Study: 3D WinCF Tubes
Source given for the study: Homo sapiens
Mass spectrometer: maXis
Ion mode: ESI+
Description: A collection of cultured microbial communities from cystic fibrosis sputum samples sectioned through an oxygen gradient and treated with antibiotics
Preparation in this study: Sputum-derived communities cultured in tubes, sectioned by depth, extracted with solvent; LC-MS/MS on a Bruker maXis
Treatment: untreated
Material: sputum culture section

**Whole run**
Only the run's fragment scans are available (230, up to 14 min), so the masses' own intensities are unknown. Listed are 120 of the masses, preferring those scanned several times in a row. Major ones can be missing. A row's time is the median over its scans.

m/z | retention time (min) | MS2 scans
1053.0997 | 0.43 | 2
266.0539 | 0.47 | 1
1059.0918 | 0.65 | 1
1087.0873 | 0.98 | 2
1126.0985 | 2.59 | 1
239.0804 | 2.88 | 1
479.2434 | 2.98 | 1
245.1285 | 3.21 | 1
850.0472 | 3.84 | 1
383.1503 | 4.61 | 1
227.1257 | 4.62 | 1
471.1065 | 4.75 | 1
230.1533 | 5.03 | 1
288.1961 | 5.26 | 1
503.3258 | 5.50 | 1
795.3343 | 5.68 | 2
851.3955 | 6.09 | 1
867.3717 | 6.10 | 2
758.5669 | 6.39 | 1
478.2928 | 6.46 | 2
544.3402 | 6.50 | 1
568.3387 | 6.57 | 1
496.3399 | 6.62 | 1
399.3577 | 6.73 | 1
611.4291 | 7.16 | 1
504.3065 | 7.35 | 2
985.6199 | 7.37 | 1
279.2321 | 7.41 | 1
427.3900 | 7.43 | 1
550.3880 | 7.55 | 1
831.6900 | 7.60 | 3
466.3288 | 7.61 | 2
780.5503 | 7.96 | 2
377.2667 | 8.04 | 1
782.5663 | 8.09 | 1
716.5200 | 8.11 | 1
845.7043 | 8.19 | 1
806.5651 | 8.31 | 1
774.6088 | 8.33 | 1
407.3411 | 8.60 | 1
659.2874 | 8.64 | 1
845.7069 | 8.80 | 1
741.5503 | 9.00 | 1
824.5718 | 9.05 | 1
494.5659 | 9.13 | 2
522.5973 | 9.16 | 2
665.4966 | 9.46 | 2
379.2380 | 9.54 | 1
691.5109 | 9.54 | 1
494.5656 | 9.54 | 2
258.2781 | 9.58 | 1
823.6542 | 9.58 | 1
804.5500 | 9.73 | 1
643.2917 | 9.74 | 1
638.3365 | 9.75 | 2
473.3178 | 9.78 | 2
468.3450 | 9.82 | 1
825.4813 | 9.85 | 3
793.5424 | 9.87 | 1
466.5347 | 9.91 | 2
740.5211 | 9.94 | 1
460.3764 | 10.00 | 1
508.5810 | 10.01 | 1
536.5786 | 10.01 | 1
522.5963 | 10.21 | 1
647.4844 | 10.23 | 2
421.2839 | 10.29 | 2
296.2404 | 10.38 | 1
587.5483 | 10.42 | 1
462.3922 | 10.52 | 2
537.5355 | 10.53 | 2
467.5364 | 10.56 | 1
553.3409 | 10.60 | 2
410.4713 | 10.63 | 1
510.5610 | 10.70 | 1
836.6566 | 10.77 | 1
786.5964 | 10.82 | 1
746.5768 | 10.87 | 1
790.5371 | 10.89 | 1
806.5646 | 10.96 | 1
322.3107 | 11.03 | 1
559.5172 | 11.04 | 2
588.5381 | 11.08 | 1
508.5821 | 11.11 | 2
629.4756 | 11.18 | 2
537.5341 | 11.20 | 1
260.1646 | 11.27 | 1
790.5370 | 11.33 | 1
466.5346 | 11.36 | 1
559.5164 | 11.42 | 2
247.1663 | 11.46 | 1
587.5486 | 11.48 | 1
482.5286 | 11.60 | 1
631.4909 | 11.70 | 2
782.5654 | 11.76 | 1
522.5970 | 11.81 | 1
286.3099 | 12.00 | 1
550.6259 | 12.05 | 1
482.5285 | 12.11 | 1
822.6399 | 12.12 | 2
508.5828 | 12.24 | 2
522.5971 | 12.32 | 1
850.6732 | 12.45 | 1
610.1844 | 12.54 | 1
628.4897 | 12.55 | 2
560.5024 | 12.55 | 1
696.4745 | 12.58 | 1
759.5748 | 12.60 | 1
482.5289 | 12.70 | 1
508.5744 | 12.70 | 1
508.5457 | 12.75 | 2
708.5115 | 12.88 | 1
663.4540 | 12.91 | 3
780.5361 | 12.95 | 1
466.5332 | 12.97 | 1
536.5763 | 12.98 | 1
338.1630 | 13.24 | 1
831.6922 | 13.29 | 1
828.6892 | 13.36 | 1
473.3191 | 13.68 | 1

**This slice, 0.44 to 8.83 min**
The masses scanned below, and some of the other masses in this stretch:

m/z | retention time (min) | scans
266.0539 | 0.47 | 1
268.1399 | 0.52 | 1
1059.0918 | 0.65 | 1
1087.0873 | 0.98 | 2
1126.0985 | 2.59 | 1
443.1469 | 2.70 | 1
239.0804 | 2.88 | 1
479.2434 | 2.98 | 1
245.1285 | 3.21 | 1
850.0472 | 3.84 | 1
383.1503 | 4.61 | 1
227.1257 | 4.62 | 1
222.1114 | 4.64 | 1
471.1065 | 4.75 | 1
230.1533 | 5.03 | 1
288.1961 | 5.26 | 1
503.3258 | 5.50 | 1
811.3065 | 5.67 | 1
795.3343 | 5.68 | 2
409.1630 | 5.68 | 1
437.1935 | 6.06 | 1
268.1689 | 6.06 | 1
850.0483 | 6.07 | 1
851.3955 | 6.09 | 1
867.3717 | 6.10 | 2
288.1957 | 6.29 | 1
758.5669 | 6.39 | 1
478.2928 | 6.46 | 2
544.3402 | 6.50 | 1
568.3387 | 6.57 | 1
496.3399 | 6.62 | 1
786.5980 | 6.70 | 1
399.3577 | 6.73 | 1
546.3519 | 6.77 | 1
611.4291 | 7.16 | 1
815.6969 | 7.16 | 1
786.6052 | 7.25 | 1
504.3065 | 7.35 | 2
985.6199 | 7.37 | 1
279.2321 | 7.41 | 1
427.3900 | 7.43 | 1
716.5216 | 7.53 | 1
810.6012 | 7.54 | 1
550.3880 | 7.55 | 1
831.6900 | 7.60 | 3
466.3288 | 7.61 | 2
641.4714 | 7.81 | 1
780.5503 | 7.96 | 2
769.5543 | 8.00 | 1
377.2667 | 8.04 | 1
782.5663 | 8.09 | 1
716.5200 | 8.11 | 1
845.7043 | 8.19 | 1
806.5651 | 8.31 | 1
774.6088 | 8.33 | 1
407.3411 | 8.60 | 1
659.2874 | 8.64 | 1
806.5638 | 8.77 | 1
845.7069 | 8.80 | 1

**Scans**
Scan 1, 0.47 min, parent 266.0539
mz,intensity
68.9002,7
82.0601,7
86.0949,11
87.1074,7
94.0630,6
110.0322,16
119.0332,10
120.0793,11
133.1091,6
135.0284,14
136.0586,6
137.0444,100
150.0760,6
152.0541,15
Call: Ranked ion formulas (unconfirmed): C7H13N3O6P+ 0.12. Fragments with one fitting formula: 86.0949 C5H12N+.

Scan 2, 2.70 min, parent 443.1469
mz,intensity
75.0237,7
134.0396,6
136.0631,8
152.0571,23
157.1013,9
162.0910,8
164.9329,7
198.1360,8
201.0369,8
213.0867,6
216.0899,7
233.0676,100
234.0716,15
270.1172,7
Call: Ion formula probably C26H20N4NaO2+. Another ion of the same compound would help confirm this. Estimated probability 0.58.
Annotated peaks:
  157.1013 C12H13+
  162.0910 C10H12NO+
  201.0369 C7H6N4NaO2+
  233.0676 C13H10N2NaO+

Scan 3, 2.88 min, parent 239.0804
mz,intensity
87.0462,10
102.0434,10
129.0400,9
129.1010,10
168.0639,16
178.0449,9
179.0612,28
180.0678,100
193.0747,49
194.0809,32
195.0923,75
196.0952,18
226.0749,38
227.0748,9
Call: Ion formula C14H11N2O2+; adduct and structure open. Estimated probability 1.00.
Annotated peaks:
  179.0612 C12H7N2+ (C2H4O2 lost)
  193.0747 C13H9N2+ (CH2O2 lost)
  195.0923 C13H11N2+ (CO2 lost)

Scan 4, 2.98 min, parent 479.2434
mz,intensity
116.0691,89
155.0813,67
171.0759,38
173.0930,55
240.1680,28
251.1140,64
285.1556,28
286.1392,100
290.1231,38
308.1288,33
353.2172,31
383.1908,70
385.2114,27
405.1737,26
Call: Fragments with one fitting formula: 116.0691 C5H10NO2+.

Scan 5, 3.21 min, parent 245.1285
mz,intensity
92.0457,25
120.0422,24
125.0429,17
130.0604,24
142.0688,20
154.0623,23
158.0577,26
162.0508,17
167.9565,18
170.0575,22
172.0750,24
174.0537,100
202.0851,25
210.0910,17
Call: Ion C14H17N2O2+, likely [M+H]+ of C14H16N2O2; structure open. Much of the strong signal is not assigned to this ion.

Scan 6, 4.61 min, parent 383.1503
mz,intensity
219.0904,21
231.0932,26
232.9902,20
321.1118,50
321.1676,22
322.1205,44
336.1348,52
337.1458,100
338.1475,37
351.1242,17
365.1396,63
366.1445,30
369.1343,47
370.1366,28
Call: Losses from the precursor: H2O to 365.1396, CH4O to 351.1242, CH2O2 to 337.1458.

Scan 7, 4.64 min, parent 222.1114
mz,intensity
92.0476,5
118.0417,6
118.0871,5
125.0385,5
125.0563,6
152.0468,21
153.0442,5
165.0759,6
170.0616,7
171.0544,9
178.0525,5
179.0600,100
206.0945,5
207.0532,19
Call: Ion formula probably C12H16NO3+. Much of the strong signal is not assigned to this ion.

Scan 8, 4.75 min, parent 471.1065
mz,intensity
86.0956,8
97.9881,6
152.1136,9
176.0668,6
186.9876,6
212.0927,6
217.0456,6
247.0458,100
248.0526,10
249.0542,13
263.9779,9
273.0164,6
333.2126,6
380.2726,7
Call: [2M+Na]+ of C13H8N2O2; a weak lead is phenazine-1-carboxylic acid, O=C(O)c1cccc2nc3ccccc3nc12 or something close to it. Another ion of the same compound would help confirm this. Estimated probability 0.67.
Annotated peaks:
  97.9881 C3NO3+
  249.0542 C16H9O3+

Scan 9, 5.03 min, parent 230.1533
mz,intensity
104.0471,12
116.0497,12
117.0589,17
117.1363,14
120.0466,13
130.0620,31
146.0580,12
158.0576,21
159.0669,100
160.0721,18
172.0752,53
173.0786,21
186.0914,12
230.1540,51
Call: Ion C15H20NO+, likely [M+H]+ of C15H19NO; structure open.

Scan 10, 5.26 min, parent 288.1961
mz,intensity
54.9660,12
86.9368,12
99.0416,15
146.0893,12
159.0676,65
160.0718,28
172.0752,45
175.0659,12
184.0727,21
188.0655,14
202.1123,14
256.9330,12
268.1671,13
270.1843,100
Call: Ion formula probably C18H26NO2+.

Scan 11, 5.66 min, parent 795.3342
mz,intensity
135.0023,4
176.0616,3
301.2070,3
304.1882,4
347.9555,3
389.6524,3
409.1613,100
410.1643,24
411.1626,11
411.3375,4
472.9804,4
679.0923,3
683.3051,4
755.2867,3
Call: Ion formula probably C44H52NaO12+. Another ion of the same compound would help confirm this. Estimated probability 0.71.

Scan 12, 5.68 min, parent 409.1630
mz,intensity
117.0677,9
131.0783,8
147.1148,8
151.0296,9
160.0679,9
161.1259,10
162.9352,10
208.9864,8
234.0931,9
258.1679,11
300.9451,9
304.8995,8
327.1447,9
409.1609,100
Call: Ion formula probably C22H26NaO6+. A better scan would help confirm this.

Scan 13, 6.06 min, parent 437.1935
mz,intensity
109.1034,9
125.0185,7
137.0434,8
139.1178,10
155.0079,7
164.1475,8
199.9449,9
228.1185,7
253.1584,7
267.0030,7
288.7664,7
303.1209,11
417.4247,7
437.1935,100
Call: Ion formula probably C24H30NaO6+. A better scan would help confirm this.

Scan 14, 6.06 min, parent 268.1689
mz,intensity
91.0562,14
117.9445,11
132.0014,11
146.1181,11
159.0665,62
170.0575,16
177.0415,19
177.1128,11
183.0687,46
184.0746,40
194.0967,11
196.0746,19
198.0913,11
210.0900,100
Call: Ranked ion formulas (unconfirmed): C18H22NO+ 0.92. If right, neutral C18H21NO, [M+H]+. Under C18H22NO+: peaks explained: 210.0900 C14H12NO+, 198.0913 C13H12NO+, 196.0746 C13H10NO+, 194.0967 C14H12N+.

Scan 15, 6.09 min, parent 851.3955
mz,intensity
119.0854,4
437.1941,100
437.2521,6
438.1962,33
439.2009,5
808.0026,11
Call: Ion formula probably C48H60NaO12+. Estimated probability 0.79.
Annotated peaks:
  119.0854 C9H11+

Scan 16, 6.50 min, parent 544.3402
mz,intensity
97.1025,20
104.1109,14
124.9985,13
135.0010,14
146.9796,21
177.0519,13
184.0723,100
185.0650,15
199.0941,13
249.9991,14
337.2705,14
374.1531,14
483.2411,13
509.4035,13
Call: Ion formula probably C28H51NO7P+.

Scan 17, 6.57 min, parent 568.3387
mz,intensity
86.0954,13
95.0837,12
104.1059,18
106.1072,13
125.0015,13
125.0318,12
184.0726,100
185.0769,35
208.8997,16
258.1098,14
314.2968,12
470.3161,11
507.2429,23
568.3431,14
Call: LPC 22:6, C30H50NO7P, [M+H]+; lysophosphatidylcholine by its class-specific fragments.
Annotated peaks:
  86.0954 C5H12N+
  104.1059 C5H14NO+
  568.3431 C30H51NO7P+ precursor

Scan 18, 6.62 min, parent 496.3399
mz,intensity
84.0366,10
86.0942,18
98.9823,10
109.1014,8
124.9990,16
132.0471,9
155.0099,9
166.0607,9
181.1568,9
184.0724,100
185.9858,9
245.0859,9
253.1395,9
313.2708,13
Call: Ion formula probably C24H51NO7P+. Estimated probability 0.84.
Annotated peaks:
  109.1014 C8H13+
  124.9990 C2H6O4P+
  155.0099 C3H8O5P+
  181.1568 C12H21O+
  313.2708 C19H37O3+

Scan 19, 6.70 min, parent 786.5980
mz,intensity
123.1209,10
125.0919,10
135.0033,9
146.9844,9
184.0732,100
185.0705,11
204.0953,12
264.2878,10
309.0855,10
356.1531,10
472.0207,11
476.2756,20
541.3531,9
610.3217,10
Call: Ion formula probably C44H85NO8P+. Estimated probability 0.74.
Annotated peaks:
  146.9844 C4H4O4P+
  309.0855 C15H18O5P+
  476.2756 C23H43NO7P+

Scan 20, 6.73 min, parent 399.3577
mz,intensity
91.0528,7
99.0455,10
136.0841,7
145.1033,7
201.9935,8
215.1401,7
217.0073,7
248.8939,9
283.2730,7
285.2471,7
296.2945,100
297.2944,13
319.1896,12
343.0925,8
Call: Ion formula probably C23H47N2O3+. Estimated probability 0.69.
Possible structures for C23H46N2O3 [M+H]+ (probability):
  pendecamaine, CCCCCCCCCCCCCCCC(=O)NCCC[N+](C)(C)CC(=O)[O-] (50%)
  not listed (50%)
Annotated peaks:
  91.0528 C7H7+
  215.1401 C10H19N2O3+
  283.2730 C17H35N2O+
  296.2945 C19H38NO+

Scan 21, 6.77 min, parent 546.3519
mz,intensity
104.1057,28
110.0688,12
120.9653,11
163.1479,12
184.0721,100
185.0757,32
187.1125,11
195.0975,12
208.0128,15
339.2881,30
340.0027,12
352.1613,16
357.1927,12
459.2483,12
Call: [M+H]+ of LPC 20:3, C28H52NO7P (rule-based lipid annotation).
Annotated peaks:
  104.1057 C5H14NO+
  163.1479 C12H19+
  187.1125 C13H15O+
  339.2881 C21H39O3+
  459.2483 C23H40O7P+ (C5H13N lost)

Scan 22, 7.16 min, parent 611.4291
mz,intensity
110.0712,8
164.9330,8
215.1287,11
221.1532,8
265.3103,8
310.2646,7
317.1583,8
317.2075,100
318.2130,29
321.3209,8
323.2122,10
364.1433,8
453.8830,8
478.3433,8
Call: Ion formula probably C38H59O6+. Estimated probability 0.59.
Annotated peaks:
  215.1287 C11H19O4+
  221.1532 C14H21O2+
  317.2075 C20H29O3+

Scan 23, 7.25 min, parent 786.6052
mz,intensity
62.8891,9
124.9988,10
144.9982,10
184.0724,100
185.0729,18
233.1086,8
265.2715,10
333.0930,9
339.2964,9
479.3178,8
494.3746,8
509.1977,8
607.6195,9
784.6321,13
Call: Ion formula C44H85NO8P+; adduct and structure open. Estimated probability 0.93. Class: Glycerophospholipids. A better scan would help confirm this.
Annotated peaks:
  124.9988 C2H6O4P+
  494.3746 C29H53NO3P+

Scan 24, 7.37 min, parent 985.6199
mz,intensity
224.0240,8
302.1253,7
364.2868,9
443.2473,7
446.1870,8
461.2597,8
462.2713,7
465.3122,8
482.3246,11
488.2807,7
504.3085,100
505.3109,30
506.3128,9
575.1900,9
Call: Ion formula probably C46H96N2NaO14P2+. A better scan would help confirm this. Estimated probability 0.69.

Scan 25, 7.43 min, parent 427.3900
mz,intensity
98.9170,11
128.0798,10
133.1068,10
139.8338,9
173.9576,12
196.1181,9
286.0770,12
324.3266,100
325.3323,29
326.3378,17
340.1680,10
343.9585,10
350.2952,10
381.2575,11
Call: Ion formula probably C25H51N2O3+. Estimated probability 0.57.
Possible structures for C25H50N2O3 [M+H]+ (probability):
  carboxymethyl-dimethyl-[3-(octadecanoylamino)propyl]azanium, CCCCCCCCCCCCCCCCCC(=O)NCCC[N+](C)(C)CC(=O)[O-] (38%)
  CC(C)CCCCCCCCCCCCCCC(=O)NCCC[N+](C)(C)CC(=O)[O-] (4%)
  not listed (58%)
Annotated peaks:
  324.3266 C21H42NO+
  326.3378 C21H44NO+

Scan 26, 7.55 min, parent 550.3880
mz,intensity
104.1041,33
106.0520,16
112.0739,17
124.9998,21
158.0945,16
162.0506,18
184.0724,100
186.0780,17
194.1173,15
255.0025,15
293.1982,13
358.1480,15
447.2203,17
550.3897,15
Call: Ion formula probably C28H57NO7P+.

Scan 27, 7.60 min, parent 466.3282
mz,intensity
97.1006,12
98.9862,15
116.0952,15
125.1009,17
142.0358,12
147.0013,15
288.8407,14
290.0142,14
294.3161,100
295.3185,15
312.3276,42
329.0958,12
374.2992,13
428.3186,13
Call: Ion formula probably C23H49NO6P+.

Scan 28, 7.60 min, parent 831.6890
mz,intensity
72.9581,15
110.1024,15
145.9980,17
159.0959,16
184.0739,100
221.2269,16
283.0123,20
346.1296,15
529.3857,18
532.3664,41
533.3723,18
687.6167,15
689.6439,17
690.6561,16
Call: Ion formula probably C47H96N2O7P+. A better scan would help confirm this. Estimated probability 0.73.
Annotated peaks:
  221.2269 C16H29+
  690.6561 C41H89NO4P+

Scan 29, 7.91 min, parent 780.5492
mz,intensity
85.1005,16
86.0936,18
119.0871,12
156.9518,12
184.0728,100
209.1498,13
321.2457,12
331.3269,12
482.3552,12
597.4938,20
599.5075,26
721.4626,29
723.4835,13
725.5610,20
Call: Fragments are those of a phosphatidylcholine. Mass fits PC 36:5, C44H78NO8P, as [M+H]+.
Annotated peaks:
  85.1005 C6H13+
  156.9518 CH2O7P+
  482.3552 C24H53NO6P+

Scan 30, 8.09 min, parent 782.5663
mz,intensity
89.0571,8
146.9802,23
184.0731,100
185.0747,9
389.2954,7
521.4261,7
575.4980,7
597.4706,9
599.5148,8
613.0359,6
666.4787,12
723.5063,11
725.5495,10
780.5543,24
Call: Ion C44H81NO8P+, likely [M+H]+ of C44H80NO8P; structure open. Estimated probability 0.90. Class: Glycerophospholipids.
Annotated peaks:
  666.4787 C38H69NO6P+
  725.5495 C42H78O7P+ (C2H3NO lost)

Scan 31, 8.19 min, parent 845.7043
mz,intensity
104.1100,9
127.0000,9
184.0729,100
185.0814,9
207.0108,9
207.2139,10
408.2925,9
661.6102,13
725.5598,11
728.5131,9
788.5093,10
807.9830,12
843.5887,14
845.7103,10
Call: A weak lead: SM 43:1;O3, C48H97N2O7P, [M+H]+. A better scan would help confirm this. Estimated probability 0.68.
Annotated peaks:
  185.0814 C9H13O4+
  845.7103 C48H98N2O7P+ precursor

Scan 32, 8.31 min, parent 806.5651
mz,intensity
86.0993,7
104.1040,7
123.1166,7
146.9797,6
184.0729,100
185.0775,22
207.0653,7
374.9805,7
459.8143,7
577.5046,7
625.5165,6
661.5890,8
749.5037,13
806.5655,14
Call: Probably PC 38:6, C46H80NO8P, as [M+H]+. Estimated probability 0.74.
Annotated peaks:
  123.1166 C9H15+
  207.0653 C11H11O4+
  749.5037 C43H74O8P+ (C3H7N lost)
  806.5655 C46H81NO8P+ precursor

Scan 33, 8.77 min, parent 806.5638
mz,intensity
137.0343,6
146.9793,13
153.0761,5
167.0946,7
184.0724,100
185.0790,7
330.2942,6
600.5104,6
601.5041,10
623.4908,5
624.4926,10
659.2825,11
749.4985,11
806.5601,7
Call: Probably PC 38:6, C46H80NO8P, as [M+H]+. Estimated probability 0.74.
Annotated peaks:
  153.0761 C5H13O5+
  185.0790 C9H13O4+
  600.5104 C35H71NO4P+
  806.5601 C46H81NO8P+ precursor

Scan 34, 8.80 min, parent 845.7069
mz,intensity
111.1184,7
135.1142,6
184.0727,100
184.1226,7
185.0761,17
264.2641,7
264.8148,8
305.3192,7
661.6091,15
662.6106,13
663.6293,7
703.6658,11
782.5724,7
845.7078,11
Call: A weak lead: PC O-40:2, C48H94NO7P, [M+NH4]+. Estimated probability 0.57.
Annotated peaks:
  305.3192 C22H41+
  845.7078 C48H98N2O7P+ precursor

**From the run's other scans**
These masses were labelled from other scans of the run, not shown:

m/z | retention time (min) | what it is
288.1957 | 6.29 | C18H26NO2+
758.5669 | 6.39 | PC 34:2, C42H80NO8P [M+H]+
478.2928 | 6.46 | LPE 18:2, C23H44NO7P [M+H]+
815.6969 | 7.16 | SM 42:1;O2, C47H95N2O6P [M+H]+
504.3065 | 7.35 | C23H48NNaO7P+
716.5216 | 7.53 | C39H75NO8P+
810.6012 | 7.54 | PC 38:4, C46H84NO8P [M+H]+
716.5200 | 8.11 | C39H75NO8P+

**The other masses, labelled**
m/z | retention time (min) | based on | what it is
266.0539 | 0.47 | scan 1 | unassigned
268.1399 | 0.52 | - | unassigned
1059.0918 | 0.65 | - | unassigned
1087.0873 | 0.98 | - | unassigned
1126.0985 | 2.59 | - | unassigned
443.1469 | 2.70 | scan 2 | tentatively C26H20N4NaO2+
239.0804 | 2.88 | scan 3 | C14H11N2O2+
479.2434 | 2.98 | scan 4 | unassigned
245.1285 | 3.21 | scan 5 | probably C14H16N2O2 [M+H]+ (the spectrum may be mixed)
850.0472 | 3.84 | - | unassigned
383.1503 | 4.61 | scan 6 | unassigned
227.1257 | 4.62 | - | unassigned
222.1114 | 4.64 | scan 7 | tentatively C12H16NO3+ (the spectrum may be mixed)
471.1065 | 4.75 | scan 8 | tentatively phenazine-1-carboxylic acid or an isomer, C13H8N2O2 [2M+Na]+
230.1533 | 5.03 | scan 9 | probably C15H19NO [M+H]+
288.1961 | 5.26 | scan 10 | tentatively C18H26NO2+
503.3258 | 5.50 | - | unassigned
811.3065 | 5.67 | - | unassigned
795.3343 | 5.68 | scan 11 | tentatively C44H52NaO12+
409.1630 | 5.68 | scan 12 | tentatively C22H26NaO6+
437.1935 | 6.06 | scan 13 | tentatively C24H30NaO6+
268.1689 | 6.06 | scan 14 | unassigned
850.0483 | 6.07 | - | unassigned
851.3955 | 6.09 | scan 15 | tentatively C48H60NaO12+
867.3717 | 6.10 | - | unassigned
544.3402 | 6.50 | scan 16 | tentatively C28H51NO7P+
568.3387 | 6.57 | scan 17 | LPC 22:6, C30H50NO7P [M+H]+
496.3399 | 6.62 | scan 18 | tentatively C24H51NO7P+
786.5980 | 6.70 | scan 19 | tentatively C44H85NO8P+
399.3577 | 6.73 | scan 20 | tentatively C23H47N2O3+
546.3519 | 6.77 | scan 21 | LPC 20:3, C28H52NO7P [M+H]+
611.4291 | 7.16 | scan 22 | tentatively C38H59O6+
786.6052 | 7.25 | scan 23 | probably C44H85NO8P+
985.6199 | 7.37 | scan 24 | tentatively C46H96N2NaO14P2+
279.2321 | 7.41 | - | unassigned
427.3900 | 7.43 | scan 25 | tentatively C25H51N2O3+
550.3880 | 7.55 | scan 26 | tentatively C28H57NO7P+
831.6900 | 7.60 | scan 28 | tentatively C47H96N2O7P+
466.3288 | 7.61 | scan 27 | tentatively C23H49NO6P+
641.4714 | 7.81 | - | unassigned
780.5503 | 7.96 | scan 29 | PC 36:5, C44H78NO8P [M+H]+
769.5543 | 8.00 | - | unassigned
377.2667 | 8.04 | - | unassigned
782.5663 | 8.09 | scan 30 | probably C44H80NO8P [M+H]+
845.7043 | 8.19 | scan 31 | tentatively SM 43:1;O3, C48H97N2O7P [M+H]+
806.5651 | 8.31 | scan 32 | likely PC 38:6, C46H80NO8P [M+H]+
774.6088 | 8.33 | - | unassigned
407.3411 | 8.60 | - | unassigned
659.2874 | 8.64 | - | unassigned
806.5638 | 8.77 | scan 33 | likely PC 38:6, C46H80NO8P [M+H]+
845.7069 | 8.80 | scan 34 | tentatively PC O-40:2, C48H94NO7P [M+NH4]+